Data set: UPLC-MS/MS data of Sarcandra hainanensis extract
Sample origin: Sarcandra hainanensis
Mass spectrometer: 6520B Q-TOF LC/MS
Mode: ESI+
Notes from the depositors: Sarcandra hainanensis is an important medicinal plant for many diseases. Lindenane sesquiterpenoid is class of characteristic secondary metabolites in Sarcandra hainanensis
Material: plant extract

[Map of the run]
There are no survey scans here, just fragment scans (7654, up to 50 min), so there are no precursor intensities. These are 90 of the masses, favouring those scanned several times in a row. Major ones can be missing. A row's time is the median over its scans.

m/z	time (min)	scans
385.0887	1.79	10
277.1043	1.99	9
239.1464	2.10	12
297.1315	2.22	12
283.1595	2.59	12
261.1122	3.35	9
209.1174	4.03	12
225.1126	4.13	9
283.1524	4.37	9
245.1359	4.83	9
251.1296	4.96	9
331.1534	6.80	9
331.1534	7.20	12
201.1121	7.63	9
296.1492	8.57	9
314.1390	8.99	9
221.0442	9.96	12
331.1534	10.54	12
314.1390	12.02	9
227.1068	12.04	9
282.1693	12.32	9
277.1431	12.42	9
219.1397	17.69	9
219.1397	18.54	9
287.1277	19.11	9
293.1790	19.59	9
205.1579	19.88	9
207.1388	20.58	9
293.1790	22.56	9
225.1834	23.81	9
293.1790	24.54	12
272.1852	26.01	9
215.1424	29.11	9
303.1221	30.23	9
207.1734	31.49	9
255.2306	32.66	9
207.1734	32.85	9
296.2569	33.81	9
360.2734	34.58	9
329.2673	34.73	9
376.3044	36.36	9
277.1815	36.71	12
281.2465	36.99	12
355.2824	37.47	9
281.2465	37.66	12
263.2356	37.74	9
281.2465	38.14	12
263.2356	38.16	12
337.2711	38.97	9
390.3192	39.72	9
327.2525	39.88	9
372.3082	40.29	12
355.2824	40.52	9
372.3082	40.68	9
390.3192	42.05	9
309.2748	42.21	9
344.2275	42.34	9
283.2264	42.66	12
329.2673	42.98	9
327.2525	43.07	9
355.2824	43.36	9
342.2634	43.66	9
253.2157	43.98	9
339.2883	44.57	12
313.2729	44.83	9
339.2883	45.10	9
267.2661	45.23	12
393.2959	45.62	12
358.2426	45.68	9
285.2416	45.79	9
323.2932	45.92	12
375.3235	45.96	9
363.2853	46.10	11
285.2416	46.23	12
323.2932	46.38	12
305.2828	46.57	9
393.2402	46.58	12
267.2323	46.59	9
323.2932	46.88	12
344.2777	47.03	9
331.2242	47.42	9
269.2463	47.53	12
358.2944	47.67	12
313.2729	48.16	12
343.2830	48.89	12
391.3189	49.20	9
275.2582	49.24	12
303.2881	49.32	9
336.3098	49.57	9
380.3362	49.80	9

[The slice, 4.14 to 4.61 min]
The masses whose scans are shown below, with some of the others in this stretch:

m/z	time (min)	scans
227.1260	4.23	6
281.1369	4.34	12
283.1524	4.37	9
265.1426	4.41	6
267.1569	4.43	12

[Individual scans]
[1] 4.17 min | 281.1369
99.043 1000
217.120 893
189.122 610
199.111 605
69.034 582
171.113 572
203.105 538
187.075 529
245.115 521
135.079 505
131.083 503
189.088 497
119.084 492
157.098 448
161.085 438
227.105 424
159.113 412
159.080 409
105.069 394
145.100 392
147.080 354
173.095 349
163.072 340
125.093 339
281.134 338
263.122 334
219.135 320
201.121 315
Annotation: Likely formula C15H20O5 ([M+H]+, ion C15H21O5+).
Assigned peaks: m/z 69.034 C4H5O+; m/z 99.043 C5H7O2+; m/z 105.069 C8H9+; m/z 119.084 C9H11+; m/z 135.079 C9H11O+; m/z 147.080 C10H11O+; m/z 159.080 C11H11O+; m/z 173.095 C12H13O+; m/z 187.075 C12H11O2+; m/z 199.111 C14H15O+; m/z 203.105 C13H15O2+ loss of C2H6O3; m/z 217.120 C14H17O2+ loss of CH2O2 + H2O; m/z 219.135 C14H19O2+ loss of CH2O3; m/z 227.105 C15H15O2+ loss of 3 H2O; m/z 245.115 C15H17O3+ loss of 2 H2O; m/z 281.134 C15H21O5+ (precursor)
Structure candidates for C15H20O5 [M+H]+, most likely first: CC1=C2CCC(C)C3CCC4(C)OOC23C(OC1=O)O4: 0.16; not listed: 0.84

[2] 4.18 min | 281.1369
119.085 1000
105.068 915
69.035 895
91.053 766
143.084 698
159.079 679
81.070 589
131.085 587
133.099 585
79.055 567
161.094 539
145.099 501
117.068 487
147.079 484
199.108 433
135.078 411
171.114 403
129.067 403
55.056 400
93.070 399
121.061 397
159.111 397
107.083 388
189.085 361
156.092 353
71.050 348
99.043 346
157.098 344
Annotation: Likely formula C15H20O5 ([M+H]+, ion C15H21O5+).
Assigned peaks: m/z 71.050 C4H7O+; m/z 79.055 C6H7+; m/z 81.070 C6H9+; m/z 91.053 C7H7+; m/z 93.070 C7H9+; m/z 99.043 C5H7O2+; m/z 105.068 C8H9+; m/z 107.083 C8H11+; m/z 117.068 C9H9+; m/z 119.085 C9H11+; m/z 143.084 C11H11+; m/z 147.079 C10H11O+; m/z 159.079 C11H11O+; m/z 161.094 C11H13O+; m/z 171.114 C13H15+

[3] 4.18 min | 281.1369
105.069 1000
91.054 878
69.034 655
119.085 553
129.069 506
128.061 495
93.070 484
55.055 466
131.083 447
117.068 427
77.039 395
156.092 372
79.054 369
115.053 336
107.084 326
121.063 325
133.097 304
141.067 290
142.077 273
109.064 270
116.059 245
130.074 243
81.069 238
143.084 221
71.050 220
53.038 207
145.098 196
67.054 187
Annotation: Likely formula C15H20O5 ([M+H]+, ion C15H21O5+).
Assigned peaks: m/z 53.038 C4H5+; m/z 55.055 C4H7+; m/z 67.054 C5H7+; m/z 69.034 C4H5O+; m/z 77.039 C6H5+; m/z 79.054 C6H7+; m/z 81.069 C6H9+; m/z 91.054 C7H7+; m/z 93.070 C7H9+; m/z 105.069 C8H9+; m/z 107.084 C8H11+; m/z 109.064 C7H9O+; m/z 115.053 C9H7+; m/z 117.068 C9H9+; m/z 119.085 C9H11+; m/z 121.063 C8H9O+; m/z 143.084 C11H11+

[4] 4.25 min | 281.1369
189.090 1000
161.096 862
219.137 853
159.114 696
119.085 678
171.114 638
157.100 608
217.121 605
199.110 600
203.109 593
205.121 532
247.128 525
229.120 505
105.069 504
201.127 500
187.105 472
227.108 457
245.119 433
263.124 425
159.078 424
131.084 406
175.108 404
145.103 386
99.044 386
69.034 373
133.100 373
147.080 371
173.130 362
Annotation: Composition C15H21O5+; not identified further.
Assigned peaks: m/z 69.034 C4H5O+; m/z 99.044 C5H7O2+; m/z 105.069 C8H9+; m/z 119.085 C9H11+; m/z 147.080 C10H11O+; m/z 157.100 C12H13+; m/z 159.078 C11H11O+; m/z 161.096 C11H13O+; m/z 189.090 C12H13O2+ loss of C3H8O3; m/z 199.110 C14H15O+; m/z 201.127 C14H17O+ loss of CH4O4; m/z 205.121 C13H17O2+ loss of C2H4O3; m/z 217.121 C14H17O2+ loss of CH2O2 + H2O; m/z 219.137 C14H19O2+ loss of CH2O3; m/z 263.124 C15H19O4+ loss of H2O

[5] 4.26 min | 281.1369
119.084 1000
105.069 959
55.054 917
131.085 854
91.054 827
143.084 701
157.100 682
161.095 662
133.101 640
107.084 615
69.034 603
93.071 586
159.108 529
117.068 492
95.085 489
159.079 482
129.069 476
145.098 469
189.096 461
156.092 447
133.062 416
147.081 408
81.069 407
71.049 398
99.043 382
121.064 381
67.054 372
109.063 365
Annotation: Likely formula C15H20O5 ([M+H]+, ion C15H21O5+).
Assigned peaks: m/z 55.054 C4H7+; m/z 67.054 C5H7+; m/z 69.034 C4H5O+; m/z 71.049 C4H7O+; m/z 81.069 C6H9+; m/z 91.054 C7H7+; m/z 93.071 C7H9+; m/z 95.085 C7H11+; m/z 99.043 C5H7O2+; m/z 105.069 C8H9+; m/z 107.084 C8H11+; m/z 109.063 C7H9O+; m/z 117.068 C9H9+; m/z 119.084 C9H11+; m/z 121.064 C8H9O+; m/z 143.084 C11H11+; m/z 147.081 C10H11O+; m/z 157.100 C12H13+; m/z 159.079 C11H11O+; m/z 161.095 C11H13O+
Structure candidates for C15H20O5 [M+H]+, most likely first: CC1=C2CCC(C)C3CCC4(C)OOC23C(OC1=O)O4: 0.14; not listed: 0.86

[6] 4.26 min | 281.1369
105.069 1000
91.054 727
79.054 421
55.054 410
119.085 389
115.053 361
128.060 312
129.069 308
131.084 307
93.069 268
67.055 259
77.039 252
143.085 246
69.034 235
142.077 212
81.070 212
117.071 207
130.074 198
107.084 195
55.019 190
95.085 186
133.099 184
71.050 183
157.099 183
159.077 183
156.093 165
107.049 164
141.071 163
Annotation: Likely formula C15H20O5 ([M+H]+, ion C15H21O5+). Class: Prenol lipids.
Assigned peaks: m/z 55.019 C3H3O+; m/z 55.054 C4H7+; m/z 67.055 C5H7+; m/z 69.034 C4H5O+; m/z 71.050 C4H7O+; m/z 77.039 C6H5+; m/z 79.054 C6H7+; m/z 81.070 C6H9+; m/z 91.054 C7H7+; m/z 93.069 C7H9+; m/z 95.085 C7H11+; m/z 105.069 C8H9+; m/z 107.049 C7H7O+; m/z 107.084 C8H11+; m/z 115.053 C9H7+; m/z 119.085 C9H11+; m/z 141.071 C11H9+; m/z 143.085 C11H11+
Structure candidates for C15H20O5 [M+H]+, most likely first: Artemisitene, C=C1C(=O)OC2OC3(C)CCC4C(C)CCC1C24OO3: 0.25; not listed: 0.75

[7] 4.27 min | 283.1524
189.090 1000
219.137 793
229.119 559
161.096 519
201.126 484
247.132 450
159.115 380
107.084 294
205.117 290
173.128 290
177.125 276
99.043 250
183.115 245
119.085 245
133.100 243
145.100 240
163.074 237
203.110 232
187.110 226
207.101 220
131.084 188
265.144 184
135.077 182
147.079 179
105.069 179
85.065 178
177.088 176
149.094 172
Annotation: [M+H]+ of C15H22O5; a weak lead is artemisinin, CC1CCC2C(C)C(=O)OC3OC4(C)CCC1C32OO4 or something close to it.
Assigned peaks: m/z 85.065 C5H9O+; m/z 99.043 C5H7O2+; m/z 105.069 C8H9+; m/z 107.084 C8H11+; m/z 119.085 C9H11+; m/z 147.079 C10H11O+; m/z 159.115 C12H15+; m/z 161.096 C11H13O+; m/z 163.074 C10H11O2+; m/z 177.125 C12H17O+; m/z 183.115 C14H15+; m/z 187.110 C13H15O+; m/z 189.090 C12H13O2+; m/z 201.126 C14H17O+; m/z 207.101 C12H15O3+ loss of C3H8O2; m/z 219.137 C14H19O2+ loss of CH2O2 + H2O; m/z 229.119 C15H17O2+ loss of 3 H2O; m/z 247.132 C15H19O3+ loss of 2 H2O; m/z 265.144 C15H21O4+ loss of H2O
Structure candidates for C15H22O5 [M+H]+, most likely first: artemisinin, CC1CCC2C(C)C(=O)OC3OC4(C)CCC1C32OO4: 0.25; CC1CCC2C(C)C(=O)OC3OC4CC1C32OC4(C)O: 0.11; CC1C(=O)OC2OC3(C)CCC4(C)CCCC1C24OO3: 0.03; not listed: 0.61

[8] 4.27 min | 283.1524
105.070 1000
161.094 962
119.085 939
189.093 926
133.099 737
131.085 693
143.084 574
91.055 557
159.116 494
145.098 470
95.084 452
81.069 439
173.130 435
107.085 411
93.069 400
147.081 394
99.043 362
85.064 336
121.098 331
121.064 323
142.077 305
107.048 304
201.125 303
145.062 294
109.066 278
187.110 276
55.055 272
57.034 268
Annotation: Likely formula C15H22O5 ([M+H]+, ion C15H23O5+).
Assigned peaks: m/z 55.055 C4H7+; m/z 57.034 C3H5O+; m/z 81.069 C6H9+; m/z 85.064 C5H9O+; m/z 91.055 C7H7+; m/z 93.069 C7H9+; m/z 95.084 C7H11+; m/z 99.043 C5H7O2+; m/z 105.070 C8H9+; m/z 107.048 C7H7O+; m/z 107.085 C8H11+; m/z 119.085 C9H11+; m/z 121.064 C8H9O+; m/z 143.084 C11H11+; m/z 159.116 C12H15+; m/z 161.094 C11H13O+; m/z 173.130 C13H17+; m/z 187.110 C13H15O+; m/z 201.125 C14H17O+
Structure candidates for C15H22O5 [M+H]+, most likely first: artemisinin, CC1CCC2C(C)C(=O)OC3OC4(C)CCC1C32OO4: 0.05; CC1=COC2OC3(C)CCC4C(C)C(O)CC1C24OO3: 0.04; CC1CCC2C(C)(C=O)OC3OC4(C)CCC1C32OO4: 0.03; not listed: 0.88

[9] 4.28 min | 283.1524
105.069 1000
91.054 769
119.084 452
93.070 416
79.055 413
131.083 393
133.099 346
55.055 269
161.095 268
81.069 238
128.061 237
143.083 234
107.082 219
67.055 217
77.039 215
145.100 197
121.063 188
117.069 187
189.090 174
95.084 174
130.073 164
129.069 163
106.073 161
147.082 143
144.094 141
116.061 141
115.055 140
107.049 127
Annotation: Likely artemisinin, CC1CCC2C(C)C(=O)OC3OC4(C)CCC1C32OO4 or a close isomer (C15H22O5, [M+H]+).
Assigned peaks: m/z 55.055 C4H7+; m/z 67.055 C5H7+; m/z 77.039 C6H5+; m/z 79.055 C6H7+; m/z 81.069 C6H9+; m/z 91.054 C7H7+; m/z 93.070 C7H9+; m/z 95.084 C7H11+; m/z 105.069 C8H9+; m/z 107.049 C7H7O+; m/z 115.055 C9H7+; m/z 117.069 C9H9+; m/z 119.084 C9H11+; m/z 121.063 C8H9O+; m/z 161.095 C11H13O+; m/z 189.090 C12H13O2+
Structure candidates for C15H22O5 [M+H]+, most likely first: artemisinin, CC1CCC2C(C)C(=O)OC3OC4(C)CCC1C32OO4: 0.22; CC1CCC2C(C)C(=O)OC3OC(C)C4CC1C32OO4: 0.05; not listed: 0.73

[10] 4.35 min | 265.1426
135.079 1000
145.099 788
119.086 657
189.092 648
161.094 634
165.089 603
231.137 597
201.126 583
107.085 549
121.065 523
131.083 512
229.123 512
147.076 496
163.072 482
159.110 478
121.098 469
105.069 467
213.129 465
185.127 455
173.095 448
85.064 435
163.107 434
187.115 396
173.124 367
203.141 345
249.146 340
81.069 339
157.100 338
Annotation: Likely formula C15H20O4 ([M+H]+, ion C15H21O4+).

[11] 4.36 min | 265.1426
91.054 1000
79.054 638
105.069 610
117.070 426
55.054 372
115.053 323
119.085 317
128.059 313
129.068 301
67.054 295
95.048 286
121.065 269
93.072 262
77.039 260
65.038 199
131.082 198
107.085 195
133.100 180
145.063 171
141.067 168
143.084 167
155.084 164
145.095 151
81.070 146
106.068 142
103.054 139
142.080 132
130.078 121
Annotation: Composition C15H21O4+; not identified further.
Assigned peaks: m/z 55.054 C4H7+; m/z 65.038 C5H5+; m/z 67.054 C5H7+; m/z 77.039 C6H5+; m/z 79.054 C6H7+; m/z 81.070 C6H9+; m/z 91.054 C7H7+; m/z 95.048 C6H7O+; m/z 103.054 C8H7+; m/z 105.069 C8H9+; m/z 107.085 C8H11+; m/z 115.053 C9H7+; m/z 117.070 C9H9+; m/z 119.085 C9H11+; m/z 121.065 C8H9O+; m/z 143.084 C11H11+; m/z 145.063 C10H9O+; m/z 155.084 C12H11+

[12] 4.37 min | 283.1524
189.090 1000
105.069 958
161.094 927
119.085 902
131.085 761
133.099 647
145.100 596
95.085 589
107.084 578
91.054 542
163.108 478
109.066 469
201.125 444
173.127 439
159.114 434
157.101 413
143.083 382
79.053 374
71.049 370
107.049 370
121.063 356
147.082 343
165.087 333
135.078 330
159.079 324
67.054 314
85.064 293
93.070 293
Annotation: Composition C15H23O5+; not identified further.
Assigned peaks: m/z 67.054 C5H7+; m/z 71.049 C4H7O+; m/z 79.053 C6H7+; m/z 85.064 C5H9O+; m/z 91.054 C7H7+; m/z 93.070 C7H9+; m/z 95.085 C7H11+; m/z 105.069 C8H9+; m/z 107.049 C7H7O+; m/z 107.084 C8H11+; m/z 119.085 C9H11+; m/z 121.063 C8H9O+; m/z 135.078 C9H11O+; m/z 143.083 C11H11+; m/z 157.101 C12H13+; m/z 161.094 C11H13O+; m/z 189.090 C12H13O2+; m/z 201.125 C14H17O+

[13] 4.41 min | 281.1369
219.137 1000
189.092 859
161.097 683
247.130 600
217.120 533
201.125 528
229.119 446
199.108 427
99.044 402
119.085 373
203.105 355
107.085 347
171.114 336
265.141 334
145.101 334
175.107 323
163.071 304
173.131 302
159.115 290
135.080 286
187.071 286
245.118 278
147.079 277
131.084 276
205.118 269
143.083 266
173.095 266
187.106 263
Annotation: Composition C15H21O5+; not identified further.
Assigned peaks: m/z 99.044 C5H7O2+; m/z 107.085 C8H11+; m/z 119.085 C9H11+; m/z 135.080 C9H11O+; m/z 147.079 C10H11O+; m/z 159.115 C12H15+; m/z 173.095 C12H13O+; m/z 173.131 C13H17+; m/z 189.092 C12H13O2+ loss of C3H8O3; m/z 201.125 C14H17O+ loss of CH4O4; m/z 203.105 C13H15O2+ loss of C2H6O3; m/z 217.120 C14H17O2+ loss of CH2O2 + H2O; m/z 219.137 C14H19O2+ loss of CH2O3; m/z 245.118 C15H17O3+ loss of 2 H2O

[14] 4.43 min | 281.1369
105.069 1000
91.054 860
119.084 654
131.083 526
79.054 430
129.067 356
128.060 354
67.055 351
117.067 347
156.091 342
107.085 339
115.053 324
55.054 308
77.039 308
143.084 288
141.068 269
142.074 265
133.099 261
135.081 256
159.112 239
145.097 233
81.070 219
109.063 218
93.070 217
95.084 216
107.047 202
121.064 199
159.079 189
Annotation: Likely formula C15H20O5 ([M+H]+, ion C15H21O5+).
Assigned peaks: m/z 55.054 C4H7+; m/z 67.055 C5H7+; m/z 77.039 C6H5+; m/z 79.054 C6H7+; m/z 81.070 C6H9+; m/z 91.054 C7H7+; m/z 93.070 C7H9+; m/z 95.084 C7H11+; m/z 105.069 C8H9+; m/z 107.047 C7H7O+; m/z 107.085 C8H11+; m/z 109.063 C7H9O+; m/z 115.053 C9H7+; m/z 119.084 C9H11+; m/z 121.064 C8H9O+; m/z 135.081 C9H11O+; m/z 141.068 C11H9+; m/z 143.084 C11H11+; m/z 159.079 C11H11O+
Structure candidates for C15H20O5 [M+H]+, most likely first: CC1=C2CCC(C)C3CCC4(C)OOC23C(OC1=O)O4: 0.14; not listed: 0.86

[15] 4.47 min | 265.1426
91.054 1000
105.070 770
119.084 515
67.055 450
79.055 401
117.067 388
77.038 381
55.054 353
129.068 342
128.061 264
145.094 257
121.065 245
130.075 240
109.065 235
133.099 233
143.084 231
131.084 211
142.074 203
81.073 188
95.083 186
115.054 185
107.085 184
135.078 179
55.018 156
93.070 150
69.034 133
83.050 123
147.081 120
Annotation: Composition C15H21O4+; not identified further.
Assigned peaks: m/z 55.018 C3H3O+; m/z 55.054 C4H7+; m/z 67.055 C5H7+; m/z 69.034 C4H5O+; m/z 77.038 C6H5+; m/z 83.050 C5H7O+; m/z 91.054 C7H7+; m/z 93.070 C7H9+; m/z 95.083 C7H11+; m/z 105.070 C8H9+; m/z 107.085 C8H11+; m/z 109.065 C7H9O+; m/z 115.054 C9H7+; m/z 119.084 C9H11+; m/z 121.065 C8H9O+; m/z 143.084 C11H11+

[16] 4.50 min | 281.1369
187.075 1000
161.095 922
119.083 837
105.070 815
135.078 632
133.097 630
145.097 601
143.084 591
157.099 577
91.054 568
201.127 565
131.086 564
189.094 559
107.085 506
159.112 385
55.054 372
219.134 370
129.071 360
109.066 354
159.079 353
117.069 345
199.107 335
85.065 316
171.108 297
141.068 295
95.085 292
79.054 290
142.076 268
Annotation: Likely formula C15H20O5 ([M+H]+, ion C15H21O5+).
Assigned peaks: m/z 55.054 C4H7+; m/z 79.054 C6H7+; m/z 85.065 C5H9O+; m/z 91.054 C7H7+; m/z 95.085 C7H11+; m/z 105.070 C8H9+; m/z 107.085 C8H11+; m/z 117.069 C9H9+; m/z 119.083 C9H11+; m/z 141.068 C11H9+; m/z 143.084 C11H11+; m/z 159.079 C11H11O+; m/z 161.095 C11H13O+; m/z 187.075 C12H11O2+; m/z 201.127 C14H17O+ loss of CH4O4
Structure candidates for C15H20O5 [M+H]+, most likely first: CC1=C2CCC(C)C3CCC4(C)OOC23C(OC1=O)O4: 0.23; not listed: 0.77

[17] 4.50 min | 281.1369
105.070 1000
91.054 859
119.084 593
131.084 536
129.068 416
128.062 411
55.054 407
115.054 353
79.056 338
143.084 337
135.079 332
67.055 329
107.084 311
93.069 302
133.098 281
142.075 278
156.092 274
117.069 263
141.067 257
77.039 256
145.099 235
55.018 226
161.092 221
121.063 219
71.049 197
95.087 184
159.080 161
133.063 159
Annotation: Likely formula C15H20O5 ([M+H]+, ion C15H21O5+).
Assigned peaks: m/z 55.018 C3H3O+; m/z 55.054 C4H7+; m/z 67.055 C5H7+; m/z 71.049 C4H7O+; m/z 77.039 C6H5+; m/z 91.054 C7H7+; m/z 93.069 C7H9+; m/z 95.087 C7H11+; m/z 105.070 C8H9+; m/z 107.084 C8H11+; m/z 115.054 C9H7+; m/z 117.069 C9H9+; m/z 119.084 C9H11+; m/z 133.063 C9H9O+; m/z 135.079 C9H11O+; m/z 143.084 C11H11+; m/z 159.080 C11H11O+
Structure candidates for C15H20O5 [M+H]+, most likely first: Artemisitene, C=C1C(=O)OC2OC3(C)CCC4C(C)CCC1C24OO3: 0.25; not listed: 0.75

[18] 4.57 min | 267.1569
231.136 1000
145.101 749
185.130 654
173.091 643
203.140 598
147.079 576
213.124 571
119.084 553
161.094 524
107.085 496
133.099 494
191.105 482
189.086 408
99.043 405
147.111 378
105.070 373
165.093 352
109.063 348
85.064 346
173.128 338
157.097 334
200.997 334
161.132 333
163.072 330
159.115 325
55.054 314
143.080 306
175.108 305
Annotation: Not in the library, but it fragments like parthenolide (C=C1C(=O)OC2C1CCC(C)=CCCC1(C)OC21) offset by +18.0106 = +H2O. (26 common, 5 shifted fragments) That gives C15H23O4+. The link is tentative.
Assigned peaks: m/z 85.064 C5H9O+; m/z 105.070 C8H9+; m/z 107.085 C8H11+; m/z 109.063 C7H9O+; m/z 119.084 C9H11+; m/z 147.079 C10H11O+; m/z 159.115 C12H15+; m/z 161.094 C11H13O+; m/z 161.132 C12H17+; m/z 185.130 C14H17+; m/z 191.105 C12H15O2+ loss of C3H8O2; m/z 231.136 C15H19O2+ loss of 2 H2O

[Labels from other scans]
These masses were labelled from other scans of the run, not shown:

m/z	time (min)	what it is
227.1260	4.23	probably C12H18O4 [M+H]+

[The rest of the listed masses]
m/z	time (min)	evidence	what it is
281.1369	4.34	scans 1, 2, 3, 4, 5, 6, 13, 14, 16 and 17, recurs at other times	probably C15H20O5 [M+H]+ (perhaps background, or a peak's tail)
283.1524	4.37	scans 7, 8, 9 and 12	likely artemisinin or an isomer, C15H22O5 [M+H]+
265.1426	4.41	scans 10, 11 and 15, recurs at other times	probably C15H20O4 [M+H]+ (perhaps background, or a peak's tail)
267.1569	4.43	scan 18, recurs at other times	C15H23O4+ (perhaps background, or a peak's tail)